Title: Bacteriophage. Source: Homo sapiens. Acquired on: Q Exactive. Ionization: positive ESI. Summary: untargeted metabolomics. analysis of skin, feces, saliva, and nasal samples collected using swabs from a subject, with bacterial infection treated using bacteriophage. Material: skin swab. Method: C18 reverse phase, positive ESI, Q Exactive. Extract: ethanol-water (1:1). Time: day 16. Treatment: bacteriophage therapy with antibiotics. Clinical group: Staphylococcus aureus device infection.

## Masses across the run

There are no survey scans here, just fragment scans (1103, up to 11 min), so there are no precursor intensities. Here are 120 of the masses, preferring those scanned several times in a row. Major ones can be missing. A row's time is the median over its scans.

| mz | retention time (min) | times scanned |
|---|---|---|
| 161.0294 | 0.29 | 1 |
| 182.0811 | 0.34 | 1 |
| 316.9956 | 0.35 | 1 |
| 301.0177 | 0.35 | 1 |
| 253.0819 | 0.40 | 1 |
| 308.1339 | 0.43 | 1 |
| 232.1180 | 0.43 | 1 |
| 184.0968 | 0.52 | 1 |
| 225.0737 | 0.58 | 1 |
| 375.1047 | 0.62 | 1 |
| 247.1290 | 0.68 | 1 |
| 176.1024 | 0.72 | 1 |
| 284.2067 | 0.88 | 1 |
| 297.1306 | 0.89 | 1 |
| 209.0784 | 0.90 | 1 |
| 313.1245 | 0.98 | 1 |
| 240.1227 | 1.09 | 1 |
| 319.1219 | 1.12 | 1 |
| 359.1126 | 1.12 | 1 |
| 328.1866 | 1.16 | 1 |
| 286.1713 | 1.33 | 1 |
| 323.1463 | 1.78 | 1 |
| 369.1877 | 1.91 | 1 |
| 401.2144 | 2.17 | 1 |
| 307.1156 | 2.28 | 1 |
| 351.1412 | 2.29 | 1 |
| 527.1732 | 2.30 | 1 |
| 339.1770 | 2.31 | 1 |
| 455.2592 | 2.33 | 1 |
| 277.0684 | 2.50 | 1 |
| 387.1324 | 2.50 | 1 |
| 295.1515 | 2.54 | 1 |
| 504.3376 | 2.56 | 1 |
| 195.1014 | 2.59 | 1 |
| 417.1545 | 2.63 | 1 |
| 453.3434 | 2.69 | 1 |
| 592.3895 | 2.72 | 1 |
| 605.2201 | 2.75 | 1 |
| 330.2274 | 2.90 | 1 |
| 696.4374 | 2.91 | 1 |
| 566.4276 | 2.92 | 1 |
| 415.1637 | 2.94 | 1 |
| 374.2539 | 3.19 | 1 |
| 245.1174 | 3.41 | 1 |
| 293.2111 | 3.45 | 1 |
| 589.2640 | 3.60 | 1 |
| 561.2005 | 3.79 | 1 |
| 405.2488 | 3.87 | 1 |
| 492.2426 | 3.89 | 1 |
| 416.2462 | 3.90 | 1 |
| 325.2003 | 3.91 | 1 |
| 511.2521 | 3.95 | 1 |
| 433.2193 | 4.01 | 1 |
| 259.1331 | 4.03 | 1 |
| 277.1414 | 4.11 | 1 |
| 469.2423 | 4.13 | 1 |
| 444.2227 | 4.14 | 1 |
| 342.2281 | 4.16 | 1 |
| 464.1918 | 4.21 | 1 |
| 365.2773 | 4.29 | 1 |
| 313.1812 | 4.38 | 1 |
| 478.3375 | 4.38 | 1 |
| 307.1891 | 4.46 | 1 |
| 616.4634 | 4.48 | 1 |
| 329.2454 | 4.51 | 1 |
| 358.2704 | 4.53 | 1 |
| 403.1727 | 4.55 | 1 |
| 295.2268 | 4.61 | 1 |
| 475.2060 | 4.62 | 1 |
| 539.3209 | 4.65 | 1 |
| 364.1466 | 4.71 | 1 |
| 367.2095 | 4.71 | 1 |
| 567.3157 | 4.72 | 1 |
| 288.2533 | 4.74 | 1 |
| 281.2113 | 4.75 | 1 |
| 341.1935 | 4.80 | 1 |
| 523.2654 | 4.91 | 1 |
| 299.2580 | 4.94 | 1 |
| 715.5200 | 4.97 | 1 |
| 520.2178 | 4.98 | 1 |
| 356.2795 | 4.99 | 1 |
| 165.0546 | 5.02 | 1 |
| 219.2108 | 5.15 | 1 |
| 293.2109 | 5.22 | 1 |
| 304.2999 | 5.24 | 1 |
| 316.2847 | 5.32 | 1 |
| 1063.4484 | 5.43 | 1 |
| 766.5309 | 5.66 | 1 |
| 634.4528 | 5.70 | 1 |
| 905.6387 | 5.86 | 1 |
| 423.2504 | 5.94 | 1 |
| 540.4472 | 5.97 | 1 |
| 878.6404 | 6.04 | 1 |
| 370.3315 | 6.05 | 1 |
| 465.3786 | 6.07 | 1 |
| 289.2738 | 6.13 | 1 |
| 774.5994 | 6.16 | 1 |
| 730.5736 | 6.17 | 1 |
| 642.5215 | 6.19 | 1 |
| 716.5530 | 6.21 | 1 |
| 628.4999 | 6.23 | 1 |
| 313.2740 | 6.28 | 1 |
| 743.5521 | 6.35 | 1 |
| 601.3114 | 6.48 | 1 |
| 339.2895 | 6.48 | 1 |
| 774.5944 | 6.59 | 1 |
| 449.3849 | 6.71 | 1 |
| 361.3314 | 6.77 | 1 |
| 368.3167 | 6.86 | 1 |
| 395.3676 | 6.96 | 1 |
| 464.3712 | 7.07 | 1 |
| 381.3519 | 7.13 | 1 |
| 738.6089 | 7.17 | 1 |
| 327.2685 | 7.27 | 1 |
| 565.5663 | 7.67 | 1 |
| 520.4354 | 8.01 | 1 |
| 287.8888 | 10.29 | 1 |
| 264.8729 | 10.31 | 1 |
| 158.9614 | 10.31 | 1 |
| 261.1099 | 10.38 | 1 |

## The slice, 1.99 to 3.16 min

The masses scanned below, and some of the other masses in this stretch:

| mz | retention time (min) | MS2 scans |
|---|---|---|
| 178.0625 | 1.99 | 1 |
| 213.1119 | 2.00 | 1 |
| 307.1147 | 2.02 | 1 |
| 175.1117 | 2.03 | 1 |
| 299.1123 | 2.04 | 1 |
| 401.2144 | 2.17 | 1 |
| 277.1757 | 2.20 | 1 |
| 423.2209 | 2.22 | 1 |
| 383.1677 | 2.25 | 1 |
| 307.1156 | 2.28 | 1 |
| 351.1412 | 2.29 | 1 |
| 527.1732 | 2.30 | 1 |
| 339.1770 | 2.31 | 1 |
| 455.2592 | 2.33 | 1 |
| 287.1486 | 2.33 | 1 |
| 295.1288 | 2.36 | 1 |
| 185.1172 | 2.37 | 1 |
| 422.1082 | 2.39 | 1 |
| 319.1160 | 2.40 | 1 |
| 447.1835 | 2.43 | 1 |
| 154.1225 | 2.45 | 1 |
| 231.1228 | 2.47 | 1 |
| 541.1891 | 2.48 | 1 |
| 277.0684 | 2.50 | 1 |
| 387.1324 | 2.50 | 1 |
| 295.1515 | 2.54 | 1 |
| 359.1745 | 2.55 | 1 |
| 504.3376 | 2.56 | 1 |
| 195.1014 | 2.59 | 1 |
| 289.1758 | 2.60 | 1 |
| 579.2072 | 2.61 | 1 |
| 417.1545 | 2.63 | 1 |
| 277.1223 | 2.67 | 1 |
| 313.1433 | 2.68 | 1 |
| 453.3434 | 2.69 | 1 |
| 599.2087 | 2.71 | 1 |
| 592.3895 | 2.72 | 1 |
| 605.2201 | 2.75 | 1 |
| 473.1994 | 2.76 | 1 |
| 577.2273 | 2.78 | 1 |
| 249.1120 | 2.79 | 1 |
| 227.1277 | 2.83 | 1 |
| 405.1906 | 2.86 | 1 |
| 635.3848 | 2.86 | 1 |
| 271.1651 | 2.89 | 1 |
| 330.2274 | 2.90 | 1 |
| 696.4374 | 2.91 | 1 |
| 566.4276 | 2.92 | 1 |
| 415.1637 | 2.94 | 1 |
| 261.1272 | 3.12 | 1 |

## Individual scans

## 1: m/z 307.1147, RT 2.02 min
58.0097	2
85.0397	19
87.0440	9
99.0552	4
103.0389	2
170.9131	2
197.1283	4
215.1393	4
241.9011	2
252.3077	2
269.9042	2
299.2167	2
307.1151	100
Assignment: Tentative composition C14H20NaO6+. A better scan would help confirm this.

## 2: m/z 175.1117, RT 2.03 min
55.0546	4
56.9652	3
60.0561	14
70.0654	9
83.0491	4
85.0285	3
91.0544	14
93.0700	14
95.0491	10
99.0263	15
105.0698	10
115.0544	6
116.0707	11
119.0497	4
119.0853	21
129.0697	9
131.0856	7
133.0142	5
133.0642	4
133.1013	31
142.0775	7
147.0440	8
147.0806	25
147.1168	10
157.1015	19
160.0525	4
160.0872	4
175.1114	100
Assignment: Mass differences fit H2O to 157.1015, CO to 147.1168, C2H4 to 147.0806, C2H2O to 133.1013. Low-mass fragments fit 160.0872 C9H10N3+, 157.1015 C12H13+, 147.1168 C11H15+, 133.1013 C10H13+, 131.0856 C10H11+, 129.0697 C10H9+, 119.0853 C9H11+, 115.0544 C9H7+, 105.0698 C8H9+, 95.0491 C6H7O+, 93.0700 C7H9+, 91.0544 C7H7+, 83.0491 C5H7O+, 55.0546 C4H7+. Often a marker: 91.0544 (benzyl or tropylium); isomers are possible. Formula: undetermined. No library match.

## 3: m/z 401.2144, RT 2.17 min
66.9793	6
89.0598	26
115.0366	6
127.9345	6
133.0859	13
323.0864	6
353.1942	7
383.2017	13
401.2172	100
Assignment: Low-mass fragments fit 133.0859 C6H13O3+, 89.0598 C4H9O2+. Often a marker: 133.0859 (polyethylene glycol unit), 89.0598 (polyethylene glycol unit); isomers are possible. Formula: undetermined. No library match.

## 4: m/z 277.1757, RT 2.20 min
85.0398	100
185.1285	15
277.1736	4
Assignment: Candidate ion formulas, none certain: C12H25N2O5+ 0.88. If right, neutral C12H24N2O5, [M+H]+. Assuming C12H25N2O5+: fragments: 185.1285 C9H17N2O2+, 85.0398 C3H5N2O+. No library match.

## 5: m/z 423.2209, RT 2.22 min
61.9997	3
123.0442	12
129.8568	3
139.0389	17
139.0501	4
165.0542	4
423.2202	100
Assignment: C17H36NaO10+; most likely C17H36O10 as [M+Na]+. No structure assigned. Another ion of the same compound would help confirm this. Estimated probability 0.84.
Fragment ions: m/z 423.2202 C17H36NaO10+ (precursor) | m/z 165.0542 C9H9O3+ | m/z 139.0389 C7H7O3+ | m/z 123.0442 C7H7O2+

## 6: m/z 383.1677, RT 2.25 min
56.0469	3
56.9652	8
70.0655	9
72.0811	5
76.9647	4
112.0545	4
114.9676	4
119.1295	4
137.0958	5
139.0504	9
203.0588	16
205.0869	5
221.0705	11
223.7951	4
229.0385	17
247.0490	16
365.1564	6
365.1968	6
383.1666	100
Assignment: Mass differences fit H2O to 365.1564. Low-mass fragments fit 139.0504 C6H7N2O2+, 137.0958 C9H13O+, 119.1295 C4H15N4+, 72.0811 C4H10N+, 70.0655 C4H8N+. Often a marker: 70.0655 (proline immonium); isomers are possible. Formula: undetermined. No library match.

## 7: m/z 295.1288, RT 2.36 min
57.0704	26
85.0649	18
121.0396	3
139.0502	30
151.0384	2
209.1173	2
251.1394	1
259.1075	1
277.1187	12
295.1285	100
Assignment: C14H19N2O5+; most likely C14H18N2O5 as [M+H]+. No structure assigned. Estimated probability 0.76.
Fragment ions: m/z 295.1285 C14H19N2O5+ (precursor) | m/z 277.1187 C14H17N2O4+ loss of H2O | m/z 259.1075 C14H15N2O3+ loss of 2 H2O | m/z 251.1394 C13H19N2O3+ loss of CO2 | m/z 209.1173 C12H17O3+ loss of C2H2N2O2 | m/z 151.0384 C8H7O3+ loss of C6H12N2O2 | m/z 139.0502 C6H7N2O2+ loss of C8H12O3 | m/z 121.0396 C6H5N2O+ loss of C8H14O4 | m/z 85.0649 C5H9O+ | m/z 57.0704 C4H9+

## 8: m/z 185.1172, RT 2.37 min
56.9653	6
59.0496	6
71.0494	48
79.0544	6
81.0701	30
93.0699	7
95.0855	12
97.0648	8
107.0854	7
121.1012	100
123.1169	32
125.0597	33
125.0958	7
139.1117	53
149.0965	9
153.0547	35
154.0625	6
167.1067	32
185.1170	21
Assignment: Composition C10H17O3+; not identified further. Estimated probability 1.00.
Fragment ions: m/z 185.1170 C10H17O3+ (precursor) | m/z 167.1067 C10H15O2+ loss of H2O | m/z 149.0965 C10H13O+ loss of 2 H2O | m/z 139.1117 C9H15O+ loss of CH2O2 | m/z 125.0958 C8H13O+ loss of C2H4O2 | m/z 125.0597 C7H9O2+ loss of C3H8O | m/z 123.1169 C9H15+ loss of CH2O3 | m/z 121.1012 C9H13+ loss of CH2O2 + H2O | m/z 107.0854 C8H11+ loss of C2H6O3 | m/z 97.0648 C6H9O+ loss of C4H8O2 | m/z 95.0855 C7H11+ loss of C3H6O3 | m/z 93.0699 C7H9+ loss of C3H8O3 | m/z 81.0701 C6H9+ loss of C4H8O3 | m/z 79.0544 C6H7+ loss of C4H10O3 | m/z 71.0494 C4H7O+ loss of C6H10O2 | m/z 59.0496 C3H7O+ loss of C7H10O2

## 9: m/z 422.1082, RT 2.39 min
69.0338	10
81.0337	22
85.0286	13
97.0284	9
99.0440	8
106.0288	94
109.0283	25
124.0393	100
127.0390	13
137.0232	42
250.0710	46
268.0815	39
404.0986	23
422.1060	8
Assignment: Composition C19H20NO10+; not identified further. Estimated probability 1.00.
Fragment ions: m/z 422.1060 C19H20NO10+ (precursor) | m/z 404.0986 C19H18NO9+ loss of H2O | m/z 268.0815 C12H14NO6+ loss of C7H6O4 | m/z 250.0710 C12H12NO5+ loss of C7H8O5 | m/z 137.0232 C7H5O3+ | m/z 127.0390 C6H7O3+ | m/z 124.0393 C6H6NO2+ | m/z 109.0283 C6H5O2+ | m/z 106.0288 C6H4NO+ | m/z 99.0440 C5H7O2+ | m/z 97.0284 C5H5O2+ | m/z 85.0286 C4H5O2+ | m/z 81.0337 C5H5O+ | m/z 69.0338 C4H5O+

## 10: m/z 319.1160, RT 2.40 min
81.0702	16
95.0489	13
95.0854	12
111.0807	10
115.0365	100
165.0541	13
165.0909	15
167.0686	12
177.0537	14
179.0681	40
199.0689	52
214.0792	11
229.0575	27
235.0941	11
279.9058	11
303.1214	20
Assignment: Low-mass fragments fit 111.0807 C7H11O+, 95.0854 C7H11+, 95.0489 C6H7O+, 81.0702 C6H9+. Formula: undetermined. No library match.

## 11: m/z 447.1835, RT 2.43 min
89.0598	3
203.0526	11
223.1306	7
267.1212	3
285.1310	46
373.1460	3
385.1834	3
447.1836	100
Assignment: C18H32NaO11+; most likely C18H32O11 as [M+Na]+. No structure assigned. Estimated probability 0.98.
Fragment ions: m/z 447.1836 C18H32NaO11+ (precursor) | m/z 385.1834 C17H30NaO8+ loss of CH2O3 | m/z 373.1460 C15H26NaO9+ loss of C3H6O2 | m/z 285.1310 C12H22NaO6+ loss of C6H10O5 | m/z 267.1212 C12H20NaO5+ loss of C6H12O6 | m/z 223.1306 C11H20NaO3+ | m/z 203.0526 C6H12NaO6+ | m/z 89.0598 C4H9O2+

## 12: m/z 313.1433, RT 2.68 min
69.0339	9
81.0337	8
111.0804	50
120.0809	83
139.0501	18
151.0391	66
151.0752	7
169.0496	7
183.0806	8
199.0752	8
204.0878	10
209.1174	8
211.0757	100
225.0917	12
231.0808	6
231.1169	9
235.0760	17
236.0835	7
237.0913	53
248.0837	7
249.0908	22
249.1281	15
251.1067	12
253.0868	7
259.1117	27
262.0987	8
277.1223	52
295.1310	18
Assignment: Mass differences fit 2 H2O to 277.1223, 3 H2O to 259.1117, CH2O2 + H2O to 249.1281. Low-mass fragments fit 169.0496 C8H9O4+, 139.0501 C6H7N2O2+, 120.0809 C8H10N+, 111.0804 C7H11O+, 81.0337 C5H5O+, 69.0339 C4H5O+. Often a marker: 120.0809 (phenylalanine immonium); isomers are possible. Formula: undetermined. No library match.

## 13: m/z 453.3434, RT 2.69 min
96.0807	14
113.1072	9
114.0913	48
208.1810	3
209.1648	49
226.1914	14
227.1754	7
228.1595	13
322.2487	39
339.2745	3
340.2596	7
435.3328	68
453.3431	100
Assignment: Composition C24H45N4O4+; not identified further. Estimated probability 0.99. Likely class: Lactams.
Fragment ions: m/z 453.3431 C24H45N4O4+ (precursor) | m/z 435.3328 C24H43N4O3+ loss of H2O | m/z 340.2596 C18H34N3O3+ loss of C6H11NO | m/z 339.2745 C18H35N4O2+ loss of C6H10O2 | m/z 322.2487 C18H32N3O2+ loss of C6H13NO2 | m/z 228.1595 C12H22NO3+ | m/z 227.1754 C12H23N2O2+ | m/z 226.1914 C12H24N3O+ | m/z 209.1648 C12H21N2O+ | m/z 208.1810 C12H22N3+ | m/z 114.0913 C6H12NO+ | m/z 113.1072 C6H13N2+ | m/z 96.0807 C6H10N+

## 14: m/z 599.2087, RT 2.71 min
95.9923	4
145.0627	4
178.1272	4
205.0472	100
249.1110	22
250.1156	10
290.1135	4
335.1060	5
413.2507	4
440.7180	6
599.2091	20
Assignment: C29H36NaO12+; most likely C29H36O12 as [M+Na]+. No structure assigned. Estimated probability 0.95.
Fragment ions: m/z 599.2091 C29H36NaO12+ (precursor) | m/z 205.0472 C9H10NaO4+ | m/z 145.0627 C8H10NaO+

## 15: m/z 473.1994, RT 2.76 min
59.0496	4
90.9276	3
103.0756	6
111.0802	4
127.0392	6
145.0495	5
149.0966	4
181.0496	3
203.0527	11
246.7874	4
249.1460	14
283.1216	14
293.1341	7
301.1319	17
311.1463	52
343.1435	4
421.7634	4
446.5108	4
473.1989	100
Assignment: C20H34NaO11+; most likely C20H34O11 as [M+Na]+. No structure assigned. Estimated probability 0.95.
Fragment ions: m/z 473.1989 C20H34NaO11+ (precursor) | m/z 311.1463 C14H24NaO6+ loss of C6H10O5 | m/z 249.1460 C13H22NaO3+ | m/z 203.0527 C6H12NaO6+ | m/z 181.0496 C9H9O4+ | m/z 149.0966 C10H13O+ | m/z 145.0495 C6H9O4+ | m/z 127.0392 C6H7O3+ | m/z 111.0802 C7H11O+ | m/z 103.0756 C5H11O2+ | m/z 59.0496 C3H7O+

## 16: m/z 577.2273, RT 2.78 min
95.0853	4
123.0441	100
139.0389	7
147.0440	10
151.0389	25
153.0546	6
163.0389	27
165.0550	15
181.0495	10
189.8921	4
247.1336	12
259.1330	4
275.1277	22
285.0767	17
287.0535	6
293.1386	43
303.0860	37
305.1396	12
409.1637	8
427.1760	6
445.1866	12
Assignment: Elutes with scan 14, and the two masses fit one molecule, C29H36O12, as [M+Na]+ there and [M+H]+ here. The ion is then C29H37O12+.
Fragment ions: m/z 445.1866 C24H29O8+ loss of C5H8O4 | m/z 427.1760 C24H27O7+ loss of C5H10O5 | m/z 409.1637 C24H25O6+ loss of C5H12O6 | m/z 305.1396 C17H21O5+ | m/z 303.0860 C16H15O6+ | m/z 293.1386 C16H21O5+ | m/z 285.0767 C16H13O5+ | m/z 275.1277 C16H19O4+ | m/z 259.1330 C16H19O3+ | m/z 247.1336 C15H19O3+ | m/z 181.0495 C9H9O4+ | m/z 165.0550 C9H9O3+ | m/z 163.0389 C9H7O3+ | m/z 153.0546 C8H9O3+ | m/z 151.0389 C8H7O3+ | m/z 147.0440 C9H7O2+ | m/z 139.0389 C7H7O3+ | m/z 123.0441 C7H7O2+ | m/z 95.0853 C7H11+

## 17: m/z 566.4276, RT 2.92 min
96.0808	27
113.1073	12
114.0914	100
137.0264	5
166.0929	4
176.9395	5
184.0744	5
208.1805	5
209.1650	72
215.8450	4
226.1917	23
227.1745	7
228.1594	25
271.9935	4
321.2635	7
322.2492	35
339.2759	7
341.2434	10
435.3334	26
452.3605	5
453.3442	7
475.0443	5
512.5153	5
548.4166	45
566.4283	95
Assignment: Tentatively O=C1CCCCCNC(=O)CCCCCNC(=O)CCCCCNC(=O)CCCCCNC(=O)CCCCCN1 (C30H55N5O5, [M+H]+). Estimated probability 0.58.
Fragment ions: m/z 566.4283 C30H56N5O5+ (precursor) | m/z 548.4166 C30H54N5O4+ loss of H2O | m/z 453.3442 C24H45N4O4+ loss of C6H11NO | m/z 452.3605 C24H46N5O3+ loss of C6H10O2 | m/z 435.3334 C24H43N4O3+ loss of C6H13NO2 | m/z 341.2434 C18H33N2O4+ | m/z 339.2759 C18H35N4O2+ | m/z 322.2492 C18H32N3O2+ | m/z 321.2635 C17H37O5+ | m/z 228.1594 C12H22NO3+ | m/z 226.1917 C12H24N3O+ | m/z 209.1650 C12H21N2O+ | m/z 208.1805 C12H22N3+ | m/z 114.0914 C6H12NO+ | m/z 113.1073 C6H13N2+ | m/z 96.0808 C6H10N+
Candidates for C30H55N5O5 [M+H]+, with the chance of each: O=C1CCCCCNC(=O)CCCCCNC(=O)CCCCCNC(=O)CCCCCNC(=O)CCCCCN1 58% | something else 42%

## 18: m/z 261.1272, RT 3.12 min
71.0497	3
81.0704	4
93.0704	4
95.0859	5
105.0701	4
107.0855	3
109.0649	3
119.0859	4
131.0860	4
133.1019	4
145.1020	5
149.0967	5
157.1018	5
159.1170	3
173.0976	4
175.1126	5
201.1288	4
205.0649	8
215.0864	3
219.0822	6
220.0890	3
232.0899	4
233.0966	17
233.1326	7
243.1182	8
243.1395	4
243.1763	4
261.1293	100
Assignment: Mass differences fit CO to 233.1326, C2H4 to 233.0966, C2H6O to 215.0864, C4H8 to 205.0649. Low-mass fragments fit 157.1018 C12H13+, 131.0860 C10H11+, 119.0859 C9H11+, 109.0649 C7H9O+, 107.0855 C8H11+, 95.0859 C7H11+, 93.0704 C7H9+, 81.0704 C6H9+, 71.0497 C4H7O+. Formula: undetermined. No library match.

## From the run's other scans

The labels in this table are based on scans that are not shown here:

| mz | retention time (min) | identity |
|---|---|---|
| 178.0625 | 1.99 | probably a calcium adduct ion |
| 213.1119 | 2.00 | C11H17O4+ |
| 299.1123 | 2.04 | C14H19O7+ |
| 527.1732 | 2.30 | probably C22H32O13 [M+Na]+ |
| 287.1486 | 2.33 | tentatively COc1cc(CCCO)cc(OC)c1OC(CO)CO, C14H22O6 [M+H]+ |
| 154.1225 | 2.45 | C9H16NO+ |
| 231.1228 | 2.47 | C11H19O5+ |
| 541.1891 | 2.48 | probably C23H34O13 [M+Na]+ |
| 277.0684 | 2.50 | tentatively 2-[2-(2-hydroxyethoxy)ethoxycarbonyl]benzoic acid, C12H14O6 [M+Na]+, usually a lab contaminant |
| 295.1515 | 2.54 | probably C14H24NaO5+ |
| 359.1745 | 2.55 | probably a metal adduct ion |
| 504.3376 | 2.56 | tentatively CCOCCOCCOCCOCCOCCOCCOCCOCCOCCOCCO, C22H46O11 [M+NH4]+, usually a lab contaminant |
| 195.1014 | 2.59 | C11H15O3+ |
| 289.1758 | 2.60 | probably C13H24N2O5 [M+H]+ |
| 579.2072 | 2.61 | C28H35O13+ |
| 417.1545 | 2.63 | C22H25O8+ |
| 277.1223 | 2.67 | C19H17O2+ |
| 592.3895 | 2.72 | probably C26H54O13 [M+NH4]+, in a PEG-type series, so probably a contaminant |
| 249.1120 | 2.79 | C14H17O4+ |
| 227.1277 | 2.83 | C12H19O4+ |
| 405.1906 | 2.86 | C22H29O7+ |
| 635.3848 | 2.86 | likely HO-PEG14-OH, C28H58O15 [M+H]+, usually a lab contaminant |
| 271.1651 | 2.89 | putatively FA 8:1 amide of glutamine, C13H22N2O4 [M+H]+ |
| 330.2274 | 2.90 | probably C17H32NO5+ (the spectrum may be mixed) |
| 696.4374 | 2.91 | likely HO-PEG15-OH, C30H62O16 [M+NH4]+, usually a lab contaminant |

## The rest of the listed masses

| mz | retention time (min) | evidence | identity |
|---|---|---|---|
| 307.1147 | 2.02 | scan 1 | tentatively C14H20NaO6+ |
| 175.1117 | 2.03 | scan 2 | unassigned |
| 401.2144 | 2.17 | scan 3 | unassigned |
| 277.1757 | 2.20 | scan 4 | unassigned |
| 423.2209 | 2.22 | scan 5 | probably C17H36O10 [M+Na]+ |
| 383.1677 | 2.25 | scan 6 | unassigned |
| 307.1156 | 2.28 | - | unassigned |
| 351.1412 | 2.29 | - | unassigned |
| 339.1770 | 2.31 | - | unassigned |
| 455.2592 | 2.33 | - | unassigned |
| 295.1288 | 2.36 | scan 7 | probably C14H18N2O5 [M+H]+ |
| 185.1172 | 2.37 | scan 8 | C10H17O3+ |
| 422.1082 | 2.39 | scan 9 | C19H20NO10+ |
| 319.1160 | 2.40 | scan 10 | unassigned |
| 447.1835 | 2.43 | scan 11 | probably C18H32O11 [M+Na]+ |
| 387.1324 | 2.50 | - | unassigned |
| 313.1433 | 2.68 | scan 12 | unassigned |
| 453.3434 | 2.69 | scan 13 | C24H45N4O4+ |
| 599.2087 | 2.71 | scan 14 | probably C29H36O12 [M+Na]+ |
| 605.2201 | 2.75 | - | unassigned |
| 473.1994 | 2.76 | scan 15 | probably C20H34O11 [M+Na]+ |
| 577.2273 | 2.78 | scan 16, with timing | probably [M+H]+ of the molecule that gives 599.2087 (C29H36O12) |
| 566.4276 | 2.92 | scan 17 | tentatively O=C1CCCCCNC(=O)CCCCCNC(=O)CCCCCNC(=O)CCCCCNC(=O)CCCCCN1, C30H55N5O5 [M+H]+, usually a lab contaminant |
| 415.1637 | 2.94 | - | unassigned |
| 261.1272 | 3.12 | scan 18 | unassigned |

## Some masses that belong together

- At 2.71 min, 2 masses probably come from one molecule, C29H36O12: 599.2087 [M+Na]+ and 577.2273 [M+H]+.